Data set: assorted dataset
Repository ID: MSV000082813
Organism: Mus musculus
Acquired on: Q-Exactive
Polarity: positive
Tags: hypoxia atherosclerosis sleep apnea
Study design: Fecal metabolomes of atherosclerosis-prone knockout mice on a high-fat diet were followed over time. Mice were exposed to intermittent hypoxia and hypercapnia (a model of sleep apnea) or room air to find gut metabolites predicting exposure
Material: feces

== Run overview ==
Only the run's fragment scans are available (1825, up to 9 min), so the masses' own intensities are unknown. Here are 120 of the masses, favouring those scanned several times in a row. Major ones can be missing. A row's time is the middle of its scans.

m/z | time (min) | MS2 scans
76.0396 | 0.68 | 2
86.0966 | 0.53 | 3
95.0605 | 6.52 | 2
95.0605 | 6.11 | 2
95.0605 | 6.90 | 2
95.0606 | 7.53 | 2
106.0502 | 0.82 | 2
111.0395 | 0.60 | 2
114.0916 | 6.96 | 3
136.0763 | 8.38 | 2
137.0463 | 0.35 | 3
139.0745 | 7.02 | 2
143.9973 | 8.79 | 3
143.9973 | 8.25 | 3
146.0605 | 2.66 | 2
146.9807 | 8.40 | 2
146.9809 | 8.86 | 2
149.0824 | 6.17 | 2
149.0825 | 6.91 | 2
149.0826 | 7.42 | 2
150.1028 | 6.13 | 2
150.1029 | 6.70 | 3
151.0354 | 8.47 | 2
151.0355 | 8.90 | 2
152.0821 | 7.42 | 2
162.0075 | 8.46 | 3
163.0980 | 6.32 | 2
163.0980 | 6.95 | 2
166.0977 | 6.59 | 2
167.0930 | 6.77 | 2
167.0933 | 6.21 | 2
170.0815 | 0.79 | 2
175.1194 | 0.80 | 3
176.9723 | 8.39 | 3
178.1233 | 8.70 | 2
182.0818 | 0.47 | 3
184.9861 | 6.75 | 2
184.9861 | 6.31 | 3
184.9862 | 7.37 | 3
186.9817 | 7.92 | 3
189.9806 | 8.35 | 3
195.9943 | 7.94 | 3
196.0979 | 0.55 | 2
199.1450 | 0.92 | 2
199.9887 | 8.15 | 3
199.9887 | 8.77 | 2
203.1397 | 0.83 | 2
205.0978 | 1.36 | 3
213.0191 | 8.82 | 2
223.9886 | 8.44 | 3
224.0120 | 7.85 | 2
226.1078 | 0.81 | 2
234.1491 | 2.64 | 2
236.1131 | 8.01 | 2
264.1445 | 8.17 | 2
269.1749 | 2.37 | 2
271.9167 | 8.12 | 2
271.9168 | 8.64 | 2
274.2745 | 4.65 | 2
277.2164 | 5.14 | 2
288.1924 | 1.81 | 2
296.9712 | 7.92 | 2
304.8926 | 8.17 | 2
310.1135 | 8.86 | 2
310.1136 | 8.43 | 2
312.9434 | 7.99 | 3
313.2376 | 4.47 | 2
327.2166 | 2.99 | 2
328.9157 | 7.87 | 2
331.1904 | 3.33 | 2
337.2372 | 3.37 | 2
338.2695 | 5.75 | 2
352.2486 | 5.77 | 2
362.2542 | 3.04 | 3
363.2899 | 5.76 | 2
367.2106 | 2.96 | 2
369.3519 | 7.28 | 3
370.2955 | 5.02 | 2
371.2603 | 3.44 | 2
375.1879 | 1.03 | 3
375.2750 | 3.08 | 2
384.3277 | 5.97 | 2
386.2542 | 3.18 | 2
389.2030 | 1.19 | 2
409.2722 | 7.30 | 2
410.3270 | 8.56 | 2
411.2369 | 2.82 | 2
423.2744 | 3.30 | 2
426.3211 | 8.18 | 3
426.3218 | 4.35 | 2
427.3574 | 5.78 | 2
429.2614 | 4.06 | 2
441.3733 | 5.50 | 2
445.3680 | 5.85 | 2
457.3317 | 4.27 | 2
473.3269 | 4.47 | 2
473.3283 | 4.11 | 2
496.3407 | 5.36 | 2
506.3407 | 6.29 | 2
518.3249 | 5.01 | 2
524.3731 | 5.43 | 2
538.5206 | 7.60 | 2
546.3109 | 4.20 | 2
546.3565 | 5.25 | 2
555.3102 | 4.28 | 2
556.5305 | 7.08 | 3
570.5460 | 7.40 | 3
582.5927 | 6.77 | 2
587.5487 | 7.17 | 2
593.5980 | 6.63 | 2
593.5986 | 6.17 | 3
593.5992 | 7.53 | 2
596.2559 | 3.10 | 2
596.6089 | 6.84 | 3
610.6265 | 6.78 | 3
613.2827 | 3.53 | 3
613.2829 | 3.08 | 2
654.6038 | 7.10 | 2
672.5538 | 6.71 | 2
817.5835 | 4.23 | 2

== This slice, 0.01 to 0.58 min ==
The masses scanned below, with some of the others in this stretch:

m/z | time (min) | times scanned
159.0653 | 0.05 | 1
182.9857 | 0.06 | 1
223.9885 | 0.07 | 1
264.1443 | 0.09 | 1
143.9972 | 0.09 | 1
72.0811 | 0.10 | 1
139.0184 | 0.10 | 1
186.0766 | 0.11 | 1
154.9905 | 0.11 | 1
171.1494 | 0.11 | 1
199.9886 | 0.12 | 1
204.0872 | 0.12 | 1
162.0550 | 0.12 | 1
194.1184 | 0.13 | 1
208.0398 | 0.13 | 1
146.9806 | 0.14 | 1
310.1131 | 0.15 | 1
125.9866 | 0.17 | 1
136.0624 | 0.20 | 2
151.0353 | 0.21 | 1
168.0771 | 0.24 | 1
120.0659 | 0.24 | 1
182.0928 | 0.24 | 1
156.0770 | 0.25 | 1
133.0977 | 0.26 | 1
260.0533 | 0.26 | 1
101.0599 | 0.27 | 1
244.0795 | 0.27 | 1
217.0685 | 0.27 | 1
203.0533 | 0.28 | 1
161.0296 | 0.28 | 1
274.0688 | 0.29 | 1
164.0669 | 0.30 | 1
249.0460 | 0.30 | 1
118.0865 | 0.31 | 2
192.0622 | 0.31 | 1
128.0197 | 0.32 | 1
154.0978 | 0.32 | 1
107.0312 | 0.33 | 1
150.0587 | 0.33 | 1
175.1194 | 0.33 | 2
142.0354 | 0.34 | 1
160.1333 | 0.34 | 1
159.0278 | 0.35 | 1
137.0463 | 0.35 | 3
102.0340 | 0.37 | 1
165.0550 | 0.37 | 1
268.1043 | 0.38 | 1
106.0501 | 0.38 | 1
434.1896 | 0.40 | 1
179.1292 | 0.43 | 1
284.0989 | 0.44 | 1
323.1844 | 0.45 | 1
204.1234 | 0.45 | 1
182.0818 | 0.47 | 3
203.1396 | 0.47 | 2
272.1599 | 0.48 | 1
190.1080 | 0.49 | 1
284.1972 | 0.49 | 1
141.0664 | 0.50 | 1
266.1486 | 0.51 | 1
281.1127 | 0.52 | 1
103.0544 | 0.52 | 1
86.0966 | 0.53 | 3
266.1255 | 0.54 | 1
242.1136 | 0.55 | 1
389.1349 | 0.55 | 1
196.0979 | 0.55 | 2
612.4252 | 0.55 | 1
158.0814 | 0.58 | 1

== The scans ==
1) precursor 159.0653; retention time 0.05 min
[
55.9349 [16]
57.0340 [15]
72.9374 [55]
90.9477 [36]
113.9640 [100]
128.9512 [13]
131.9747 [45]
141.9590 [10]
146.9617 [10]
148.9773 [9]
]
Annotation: Ion formula C7H11O4+; adduct and structure open. Possibly formed in the source. Some main peaks are unassigned, so the spectrum may be mixed.

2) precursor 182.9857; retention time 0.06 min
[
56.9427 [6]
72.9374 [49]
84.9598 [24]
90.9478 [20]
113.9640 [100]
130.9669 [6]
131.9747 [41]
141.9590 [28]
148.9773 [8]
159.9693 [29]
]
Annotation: Likely inorganic or metal-containing ion. Confidence 0.80.

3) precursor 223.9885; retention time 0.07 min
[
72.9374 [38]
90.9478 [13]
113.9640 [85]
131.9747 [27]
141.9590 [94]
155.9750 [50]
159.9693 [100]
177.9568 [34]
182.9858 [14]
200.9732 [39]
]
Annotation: Likely inorganic or metal-containing ion. Confidence 0.80.

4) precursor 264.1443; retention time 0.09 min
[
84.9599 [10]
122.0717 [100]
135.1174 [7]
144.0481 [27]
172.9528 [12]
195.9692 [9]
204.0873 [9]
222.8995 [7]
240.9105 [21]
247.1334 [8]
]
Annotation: By mass alone: 122.0717 C6H8N3+. No confident formula. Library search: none.

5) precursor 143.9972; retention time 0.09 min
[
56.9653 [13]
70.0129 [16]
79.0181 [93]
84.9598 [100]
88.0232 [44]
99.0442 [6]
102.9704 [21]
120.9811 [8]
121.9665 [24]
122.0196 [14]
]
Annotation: By mass alone: 79.0181 C5H3O+. No confident formula. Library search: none.

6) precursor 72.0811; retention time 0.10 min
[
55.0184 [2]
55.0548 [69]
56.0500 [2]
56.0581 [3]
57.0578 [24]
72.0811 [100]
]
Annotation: Mass differences fit NH3 to 55.0548. Ion C4H10N+, likely [M+H]+ of C4H9N; structure open. Confidence 0.87.

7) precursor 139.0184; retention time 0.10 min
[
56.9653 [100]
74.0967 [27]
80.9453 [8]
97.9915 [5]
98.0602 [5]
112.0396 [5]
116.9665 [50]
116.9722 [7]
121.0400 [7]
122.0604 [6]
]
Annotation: Probably not a sample metabolite as such: calcium adduct ion, CaC4H7N2O+. Confidence 0.55.

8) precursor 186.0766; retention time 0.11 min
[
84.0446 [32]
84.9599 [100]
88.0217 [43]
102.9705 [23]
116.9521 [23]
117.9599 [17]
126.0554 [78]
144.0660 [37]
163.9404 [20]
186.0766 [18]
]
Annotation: Mass differences fit C2H2O to 144.0660, C2H4O2 to 126.0554. Ion formula C8H12NO4+; adduct and structure open. This ion alone may not settle the call. Some main peaks are unassigned, so the spectrum may be mixed.

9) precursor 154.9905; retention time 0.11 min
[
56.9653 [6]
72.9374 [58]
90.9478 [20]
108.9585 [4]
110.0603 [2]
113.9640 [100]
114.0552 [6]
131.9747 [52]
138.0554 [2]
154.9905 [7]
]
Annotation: Likely inorganic or metal-containing ion. Confidence 0.80.

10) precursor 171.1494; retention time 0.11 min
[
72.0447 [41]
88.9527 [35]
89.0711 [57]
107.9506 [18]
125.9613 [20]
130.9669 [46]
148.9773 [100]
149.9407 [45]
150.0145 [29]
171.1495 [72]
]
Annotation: Ion formula probably C9H19N2O+. Some main peaks are unassigned, so the spectrum may be mixed.

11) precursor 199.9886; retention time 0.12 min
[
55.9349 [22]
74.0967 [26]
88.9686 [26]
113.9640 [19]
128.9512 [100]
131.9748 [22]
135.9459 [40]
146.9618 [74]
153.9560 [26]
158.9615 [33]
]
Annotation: Likely inorganic or metal-containing ion. Confidence 0.80.

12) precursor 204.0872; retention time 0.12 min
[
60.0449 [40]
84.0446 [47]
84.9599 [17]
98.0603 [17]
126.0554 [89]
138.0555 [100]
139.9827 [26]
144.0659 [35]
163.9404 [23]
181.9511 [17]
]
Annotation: Mass differences fit C2H4O2 to 144.0659. Fragment formulas: 138.0555 C7H8NO2+, 126.0554 C6H8NO2+. [M+H-H2O]+ of C8H15NO6; a weak lead is N-acetylglucosamine, CC(=O)NC1C(O)OC(CO)C(O)C1O or something close to it. Confidence 0.52.
Candidates, with the chance of each: 10% N-acetylglucosamine, CC(=O)NC1C(O)OC(CO)C(O)C1O as [M+H-H2O]+ | 8% N-Acetyl-glucopyranosylamine, CC(=O)NC1OC(CO)C(O)C(O)C1O as [M+H-H2O]+ | 6% CC1=NC2C(O1)OC(CO)C(O)C2O as [M+H]+ | 4% N-Acetyl-D-Mannosamine, CC(=O)NC(C=O)C(O)C(O)C(O)CO as [M+H-H2O]+ | 72% not listed

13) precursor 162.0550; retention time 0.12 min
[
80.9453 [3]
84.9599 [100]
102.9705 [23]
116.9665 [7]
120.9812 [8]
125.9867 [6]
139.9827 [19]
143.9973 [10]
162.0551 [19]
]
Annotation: Likely metal adduct ion. Confidence 0.53.

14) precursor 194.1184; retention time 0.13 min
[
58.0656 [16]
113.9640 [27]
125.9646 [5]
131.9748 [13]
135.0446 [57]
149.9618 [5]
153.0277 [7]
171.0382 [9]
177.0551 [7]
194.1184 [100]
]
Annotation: Mass differences fit C3H9N to 135.0446. Ion C11H16NO2+, likely [M+H]+ of C11H15NO2; structure open. Confidence 0.71.

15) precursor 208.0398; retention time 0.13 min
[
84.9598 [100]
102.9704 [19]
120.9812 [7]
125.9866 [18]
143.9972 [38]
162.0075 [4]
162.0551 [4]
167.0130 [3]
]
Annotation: Probably not a sample metabolite as such: calcium adduct ion, CaC7H10N3O2+. Confidence 0.80.

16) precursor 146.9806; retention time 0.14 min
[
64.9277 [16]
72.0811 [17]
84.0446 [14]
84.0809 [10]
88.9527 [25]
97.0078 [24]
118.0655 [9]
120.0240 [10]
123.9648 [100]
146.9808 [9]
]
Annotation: No confident formula. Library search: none.

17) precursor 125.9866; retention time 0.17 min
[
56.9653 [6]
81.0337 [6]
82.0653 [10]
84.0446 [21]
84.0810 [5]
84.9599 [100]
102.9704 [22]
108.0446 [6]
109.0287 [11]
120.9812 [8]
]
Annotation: Probably not a sample metabolite as such: calcium adduct ion, CaC3H4NO2+. Confidence 0.65.

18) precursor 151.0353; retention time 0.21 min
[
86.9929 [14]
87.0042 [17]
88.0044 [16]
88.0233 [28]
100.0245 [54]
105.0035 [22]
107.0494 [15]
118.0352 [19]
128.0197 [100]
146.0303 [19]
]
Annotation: Probably not a sample metabolite as such: magnesium adduct ion, MgC5H7N2O2+. This scan alone may not settle the call. Confidence 0.77.

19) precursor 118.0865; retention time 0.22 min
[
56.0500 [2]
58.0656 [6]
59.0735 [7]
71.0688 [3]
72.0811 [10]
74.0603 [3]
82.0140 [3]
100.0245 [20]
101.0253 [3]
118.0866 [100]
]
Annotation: Mass differences fit CH2O2 to 72.0811, C2H4O2 to 58.0656. Ion formula C5H12NO2+; adduct and structure open.

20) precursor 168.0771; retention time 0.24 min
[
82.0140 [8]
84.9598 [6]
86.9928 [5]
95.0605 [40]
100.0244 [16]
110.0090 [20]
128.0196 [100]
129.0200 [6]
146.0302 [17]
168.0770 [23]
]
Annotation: Ion formula C7H10N3O2+; adduct and structure open. Some main peaks are unassigned, so the spectrum may be mixed.

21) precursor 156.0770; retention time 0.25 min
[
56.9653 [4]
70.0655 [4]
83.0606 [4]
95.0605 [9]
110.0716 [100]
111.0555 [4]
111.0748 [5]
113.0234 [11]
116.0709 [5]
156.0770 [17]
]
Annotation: Mass differences fit CH2O2 to 110.0716. [M+H]+ of C6H9N3O2, probably histidine, NC(Cc1c[nH]cn1)C(=O)O. Confidence 0.79. Class: Carboxylic acids and derivatives.
Candidates for C6H9N3O2 [M+H]+, with the chance of each: 79% histidine, NC(Cc1c[nH]cn1)C(=O)O | 21% not listed

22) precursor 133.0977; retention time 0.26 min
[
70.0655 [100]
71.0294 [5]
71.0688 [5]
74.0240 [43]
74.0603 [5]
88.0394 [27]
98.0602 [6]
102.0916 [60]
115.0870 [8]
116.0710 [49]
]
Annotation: Mass differences fit NH3 to 116.0710, C2H7N to 88.0394, C3H9N to 74.0240. Ion formula C5H13N2O2+; adduct and structure open. Confidence 0.92. Class: Carboxylic acids and derivatives. This scan alone may not settle the call.

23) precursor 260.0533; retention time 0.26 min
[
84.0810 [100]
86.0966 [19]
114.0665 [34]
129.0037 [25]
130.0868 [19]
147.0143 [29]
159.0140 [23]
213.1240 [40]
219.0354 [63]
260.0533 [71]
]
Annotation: Ion formula probably C6H15NO8P+. The call may need more than this one scan.

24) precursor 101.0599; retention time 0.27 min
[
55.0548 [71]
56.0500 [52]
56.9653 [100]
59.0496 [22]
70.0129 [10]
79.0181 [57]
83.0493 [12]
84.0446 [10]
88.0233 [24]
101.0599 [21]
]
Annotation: Mass differences fit H2O to 83.0493, C2H2O to 59.0496, CH2O2 to 55.0548. Fragments: 83.0493 C5H7O+, 59.0496 C3H7O+, 55.0548 C4H7+. Ion C5H9O2+, likely [M+H]+ of C5H8O2; structure open. Some main peaks are unassigned, so the spectrum may be mixed.

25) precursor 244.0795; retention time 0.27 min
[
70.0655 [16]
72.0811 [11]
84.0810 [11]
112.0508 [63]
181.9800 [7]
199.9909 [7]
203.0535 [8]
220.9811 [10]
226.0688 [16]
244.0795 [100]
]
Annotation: Mass differences fit H2O to 226.0688. Ion C8H15NNaO6+, likely [M+Na]+ of C8H15NO6; structure open.

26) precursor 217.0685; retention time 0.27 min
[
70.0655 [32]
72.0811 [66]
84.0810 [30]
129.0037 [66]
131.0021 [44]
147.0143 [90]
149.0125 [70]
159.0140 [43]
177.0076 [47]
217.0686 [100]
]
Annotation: By mass alone: 70.0655 C4H8N+. Often a marker: 70.0655 (proline immonium); isomers are possible. No confident formula. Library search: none.

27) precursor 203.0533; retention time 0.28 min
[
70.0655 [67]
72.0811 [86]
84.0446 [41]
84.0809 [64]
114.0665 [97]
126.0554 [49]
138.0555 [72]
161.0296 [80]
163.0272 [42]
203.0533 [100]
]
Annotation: By mass alone: 138.0555 C7H8NO2+, 126.0554 C6H8NO2+, 84.0446 C4H6NO+. Often a marker: 84.0446 (glutamate or glutamine fragment); isomers are possible. No confident formula. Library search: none.

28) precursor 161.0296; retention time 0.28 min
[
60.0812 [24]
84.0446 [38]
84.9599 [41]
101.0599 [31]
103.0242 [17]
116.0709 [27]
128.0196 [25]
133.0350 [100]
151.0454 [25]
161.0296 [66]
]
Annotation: Mass differences fit CO to 133.0350. No confident formula. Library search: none.

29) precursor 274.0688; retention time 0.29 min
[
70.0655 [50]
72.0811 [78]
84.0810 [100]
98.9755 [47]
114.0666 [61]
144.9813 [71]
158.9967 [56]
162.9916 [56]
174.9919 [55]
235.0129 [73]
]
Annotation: By mass alone: 114.0666 C4H8N3O+, 84.0810 C5H10N+, 72.0811 C4H10N+, 70.0655 C4H8N+. Often a marker: 84.0810 (lysine or pipecolate immonium), 70.0655 (proline immonium); isomers are possible. No confident formula. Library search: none.

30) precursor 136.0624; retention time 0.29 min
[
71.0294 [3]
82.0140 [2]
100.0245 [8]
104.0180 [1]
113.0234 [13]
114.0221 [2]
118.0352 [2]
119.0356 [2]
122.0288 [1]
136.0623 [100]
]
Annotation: Mass differences fit NH3 to 119.0356. Ion formula C5H6N5+; adduct and structure open.

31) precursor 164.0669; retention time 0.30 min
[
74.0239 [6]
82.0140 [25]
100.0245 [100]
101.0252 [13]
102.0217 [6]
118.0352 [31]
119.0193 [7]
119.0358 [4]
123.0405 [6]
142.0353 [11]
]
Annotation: Probably not a sample metabolite as such: magnesium adduct ion, MgC6H10N3O+. Confidence 0.87.

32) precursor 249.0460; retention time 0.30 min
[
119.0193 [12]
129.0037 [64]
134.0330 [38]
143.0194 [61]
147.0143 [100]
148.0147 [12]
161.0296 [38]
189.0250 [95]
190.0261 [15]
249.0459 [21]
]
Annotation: Mass differences fit C2H4O2 to 189.0250. No confident formula. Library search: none.

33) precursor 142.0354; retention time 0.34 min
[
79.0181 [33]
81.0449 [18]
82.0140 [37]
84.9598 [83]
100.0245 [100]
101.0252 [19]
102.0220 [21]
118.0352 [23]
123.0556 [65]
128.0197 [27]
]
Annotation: Mass differences fit C2H2O to 100.0245, C2H4O2 to 82.0140. No confident formula. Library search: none.

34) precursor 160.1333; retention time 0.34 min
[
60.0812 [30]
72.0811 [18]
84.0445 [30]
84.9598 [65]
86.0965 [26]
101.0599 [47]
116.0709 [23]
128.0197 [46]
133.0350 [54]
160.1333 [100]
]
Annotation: Mass differences fit C3H9N to 101.0599. Ion formula C8H18NO2+; adduct and structure open.

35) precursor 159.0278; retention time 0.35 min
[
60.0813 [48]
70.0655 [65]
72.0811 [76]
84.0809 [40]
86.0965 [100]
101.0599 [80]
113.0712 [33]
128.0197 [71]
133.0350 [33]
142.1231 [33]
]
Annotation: Ion formula C5H4N4NaO+; adduct and structure open. This ion alone may not settle the call. Some main peaks are unassigned, so the spectrum may be mixed.

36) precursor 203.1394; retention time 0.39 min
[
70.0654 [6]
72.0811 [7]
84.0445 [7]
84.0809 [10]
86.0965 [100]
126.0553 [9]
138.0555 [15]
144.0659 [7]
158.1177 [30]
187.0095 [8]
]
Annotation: Mass differences fit CH3NO to 158.1177. Ion C9H19N2O3+, likely [M+H]+ of C9H18N2O3; structure open. Confidence 0.88. Class: Carboxylic acids and derivatives.

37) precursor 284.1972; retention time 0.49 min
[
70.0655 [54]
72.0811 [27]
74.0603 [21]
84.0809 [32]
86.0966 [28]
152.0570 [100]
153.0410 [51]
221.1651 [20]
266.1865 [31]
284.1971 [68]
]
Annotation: Mass differences fit H2O to 266.1865. By mass alone: 86.0966 C5H12N+, 84.0809 C5H10N+, 74.0603 C3H8NO+, 72.0811 C4H10N+, 70.0655 C4H8N+. Often a marker: 86.0966 (leucine or isoleucine immonium), 84.0809 (lysine or pipecolate immonium), 70.0655 (proline immonium); isomers are possible. No confident formula. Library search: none.

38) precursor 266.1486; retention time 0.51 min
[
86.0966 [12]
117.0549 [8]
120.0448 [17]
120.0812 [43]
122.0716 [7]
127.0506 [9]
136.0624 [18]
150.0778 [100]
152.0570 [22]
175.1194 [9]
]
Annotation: By mass alone: 127.0506 C5H7N2O2+, 122.0716 C6H8N3+, 120.0812 C8H10N+, 117.0549 C5H9O3+, 86.0966 C5H12N+. Often a marker: 120.0812 (phenylalanine immonium); isomers are possible. No confident formula. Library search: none.

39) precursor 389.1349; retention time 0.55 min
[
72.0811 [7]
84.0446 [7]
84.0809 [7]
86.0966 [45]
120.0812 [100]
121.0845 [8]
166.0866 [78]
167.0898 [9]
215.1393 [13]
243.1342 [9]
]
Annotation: Formula candidates: C19H21N2O7+ 0.71. Top candidate: [M+H]+ of C19H20N2O7. If C19H21N2O7+: assigned product ions: 166.0866 C9H12NO2+, 120.0812 C8H10N+, 86.0966 C5H12N+. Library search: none.

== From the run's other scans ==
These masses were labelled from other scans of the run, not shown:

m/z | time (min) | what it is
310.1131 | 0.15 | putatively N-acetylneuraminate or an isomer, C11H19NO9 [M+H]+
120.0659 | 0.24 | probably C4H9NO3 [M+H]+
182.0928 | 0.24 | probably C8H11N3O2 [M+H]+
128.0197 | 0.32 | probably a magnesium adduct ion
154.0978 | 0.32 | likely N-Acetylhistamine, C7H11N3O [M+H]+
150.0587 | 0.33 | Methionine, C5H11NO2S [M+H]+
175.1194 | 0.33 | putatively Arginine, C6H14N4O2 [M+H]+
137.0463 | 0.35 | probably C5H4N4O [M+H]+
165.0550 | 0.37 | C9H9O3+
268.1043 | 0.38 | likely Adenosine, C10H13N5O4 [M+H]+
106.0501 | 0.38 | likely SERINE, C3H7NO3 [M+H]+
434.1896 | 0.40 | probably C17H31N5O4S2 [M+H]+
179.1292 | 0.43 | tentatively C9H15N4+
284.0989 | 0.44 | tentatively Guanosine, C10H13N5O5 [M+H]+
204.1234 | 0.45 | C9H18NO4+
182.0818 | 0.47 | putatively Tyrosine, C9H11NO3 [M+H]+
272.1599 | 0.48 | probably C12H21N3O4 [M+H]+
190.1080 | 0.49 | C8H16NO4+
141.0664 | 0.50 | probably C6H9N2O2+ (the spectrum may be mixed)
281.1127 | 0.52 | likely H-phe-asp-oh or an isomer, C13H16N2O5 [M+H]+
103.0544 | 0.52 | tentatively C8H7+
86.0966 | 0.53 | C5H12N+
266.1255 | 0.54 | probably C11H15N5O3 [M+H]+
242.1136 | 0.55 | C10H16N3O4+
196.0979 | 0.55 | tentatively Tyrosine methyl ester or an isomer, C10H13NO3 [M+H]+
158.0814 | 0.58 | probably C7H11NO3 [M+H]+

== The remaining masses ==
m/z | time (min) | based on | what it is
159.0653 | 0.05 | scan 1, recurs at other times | probably C7H11O4+ (the spectrum may be mixed) (perhaps background, or a peak's tail)
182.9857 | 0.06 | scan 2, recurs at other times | probably an inorganic or metal-containing ion (perhaps background, or a peak's tail)
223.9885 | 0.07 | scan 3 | probably an inorganic or metal-containing ion
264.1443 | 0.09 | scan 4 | not assigned
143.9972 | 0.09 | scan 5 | not assigned
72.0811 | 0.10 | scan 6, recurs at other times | probably C4H9N [M+H]+ (perhaps background, or a peak's tail)
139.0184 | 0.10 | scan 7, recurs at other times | probably a calcium adduct ion (perhaps background, or a peak's tail)
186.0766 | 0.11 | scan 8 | probably C8H12NO4+ (the spectrum may be mixed)
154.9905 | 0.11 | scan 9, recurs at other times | probably an inorganic or metal-containing ion (perhaps background, or a peak's tail)
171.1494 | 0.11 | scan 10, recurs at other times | tentatively C9H19N2O+ (the spectrum may be mixed) (perhaps background, or a peak's tail)
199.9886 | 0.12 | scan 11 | probably an inorganic or metal-containing ion
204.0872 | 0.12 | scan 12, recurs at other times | tentatively N-acetylglucosamine or an isomer, C8H15NO6 [M+H-H2O]+ (perhaps background, or a peak's tail)
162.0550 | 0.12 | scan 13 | probably a metal adduct ion
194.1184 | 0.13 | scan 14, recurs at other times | probably C11H15NO2 [M+H]+ (perhaps background, or a peak's tail)
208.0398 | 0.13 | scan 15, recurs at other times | probably a calcium adduct ion (perhaps background, or a peak's tail)
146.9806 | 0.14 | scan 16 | not assigned
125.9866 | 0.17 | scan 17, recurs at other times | probably a calcium adduct ion (perhaps background, or a peak's tail)
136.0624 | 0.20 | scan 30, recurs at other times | probably C5H6N5+ (perhaps background, or a peak's tail)
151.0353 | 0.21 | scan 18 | probably a magnesium adduct ion
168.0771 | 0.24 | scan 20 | probably C7H10N3O2+ (the spectrum may be mixed)
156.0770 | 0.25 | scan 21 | likely histidine, C6H9N3O2 [M+H]+
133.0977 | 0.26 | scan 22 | probably C5H13N2O2+
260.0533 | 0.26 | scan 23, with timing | tentatively C6H15NO8P+, though it may just be [M+K]+ of the molecule that gives 244.0795 (C8H15NO6)
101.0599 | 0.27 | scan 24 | probably C5H8O2 [M+H]+ (the spectrum may be mixed)
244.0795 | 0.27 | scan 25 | probably C8H15NO6 [M+Na]+
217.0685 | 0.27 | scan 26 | not assigned
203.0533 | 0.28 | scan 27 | not assigned
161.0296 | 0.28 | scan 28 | not assigned
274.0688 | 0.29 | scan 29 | not assigned
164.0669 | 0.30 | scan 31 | probably a magnesium adduct ion
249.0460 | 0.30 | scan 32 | not assigned
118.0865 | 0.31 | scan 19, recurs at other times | probably C5H12NO2+ (perhaps background, or a peak's tail)
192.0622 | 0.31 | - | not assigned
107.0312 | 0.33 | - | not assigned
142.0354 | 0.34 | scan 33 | not assigned
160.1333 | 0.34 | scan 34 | probably C8H18NO2+
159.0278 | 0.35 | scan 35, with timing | probably [M+Na]+ of the molecule that gives 137.0463 (C5H4N4O)
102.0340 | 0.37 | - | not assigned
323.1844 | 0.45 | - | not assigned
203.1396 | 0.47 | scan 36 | probably C9H18N2O3 [M+H]+
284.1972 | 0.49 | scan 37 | not assigned
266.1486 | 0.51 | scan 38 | not assigned
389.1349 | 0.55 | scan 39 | not assigned
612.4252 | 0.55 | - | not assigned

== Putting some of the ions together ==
- At 0.35 min, 2 masses probably come from one molecule, C5H4N4O: 137.0463 [M+H]+ and 159.0278 [M+Na]+.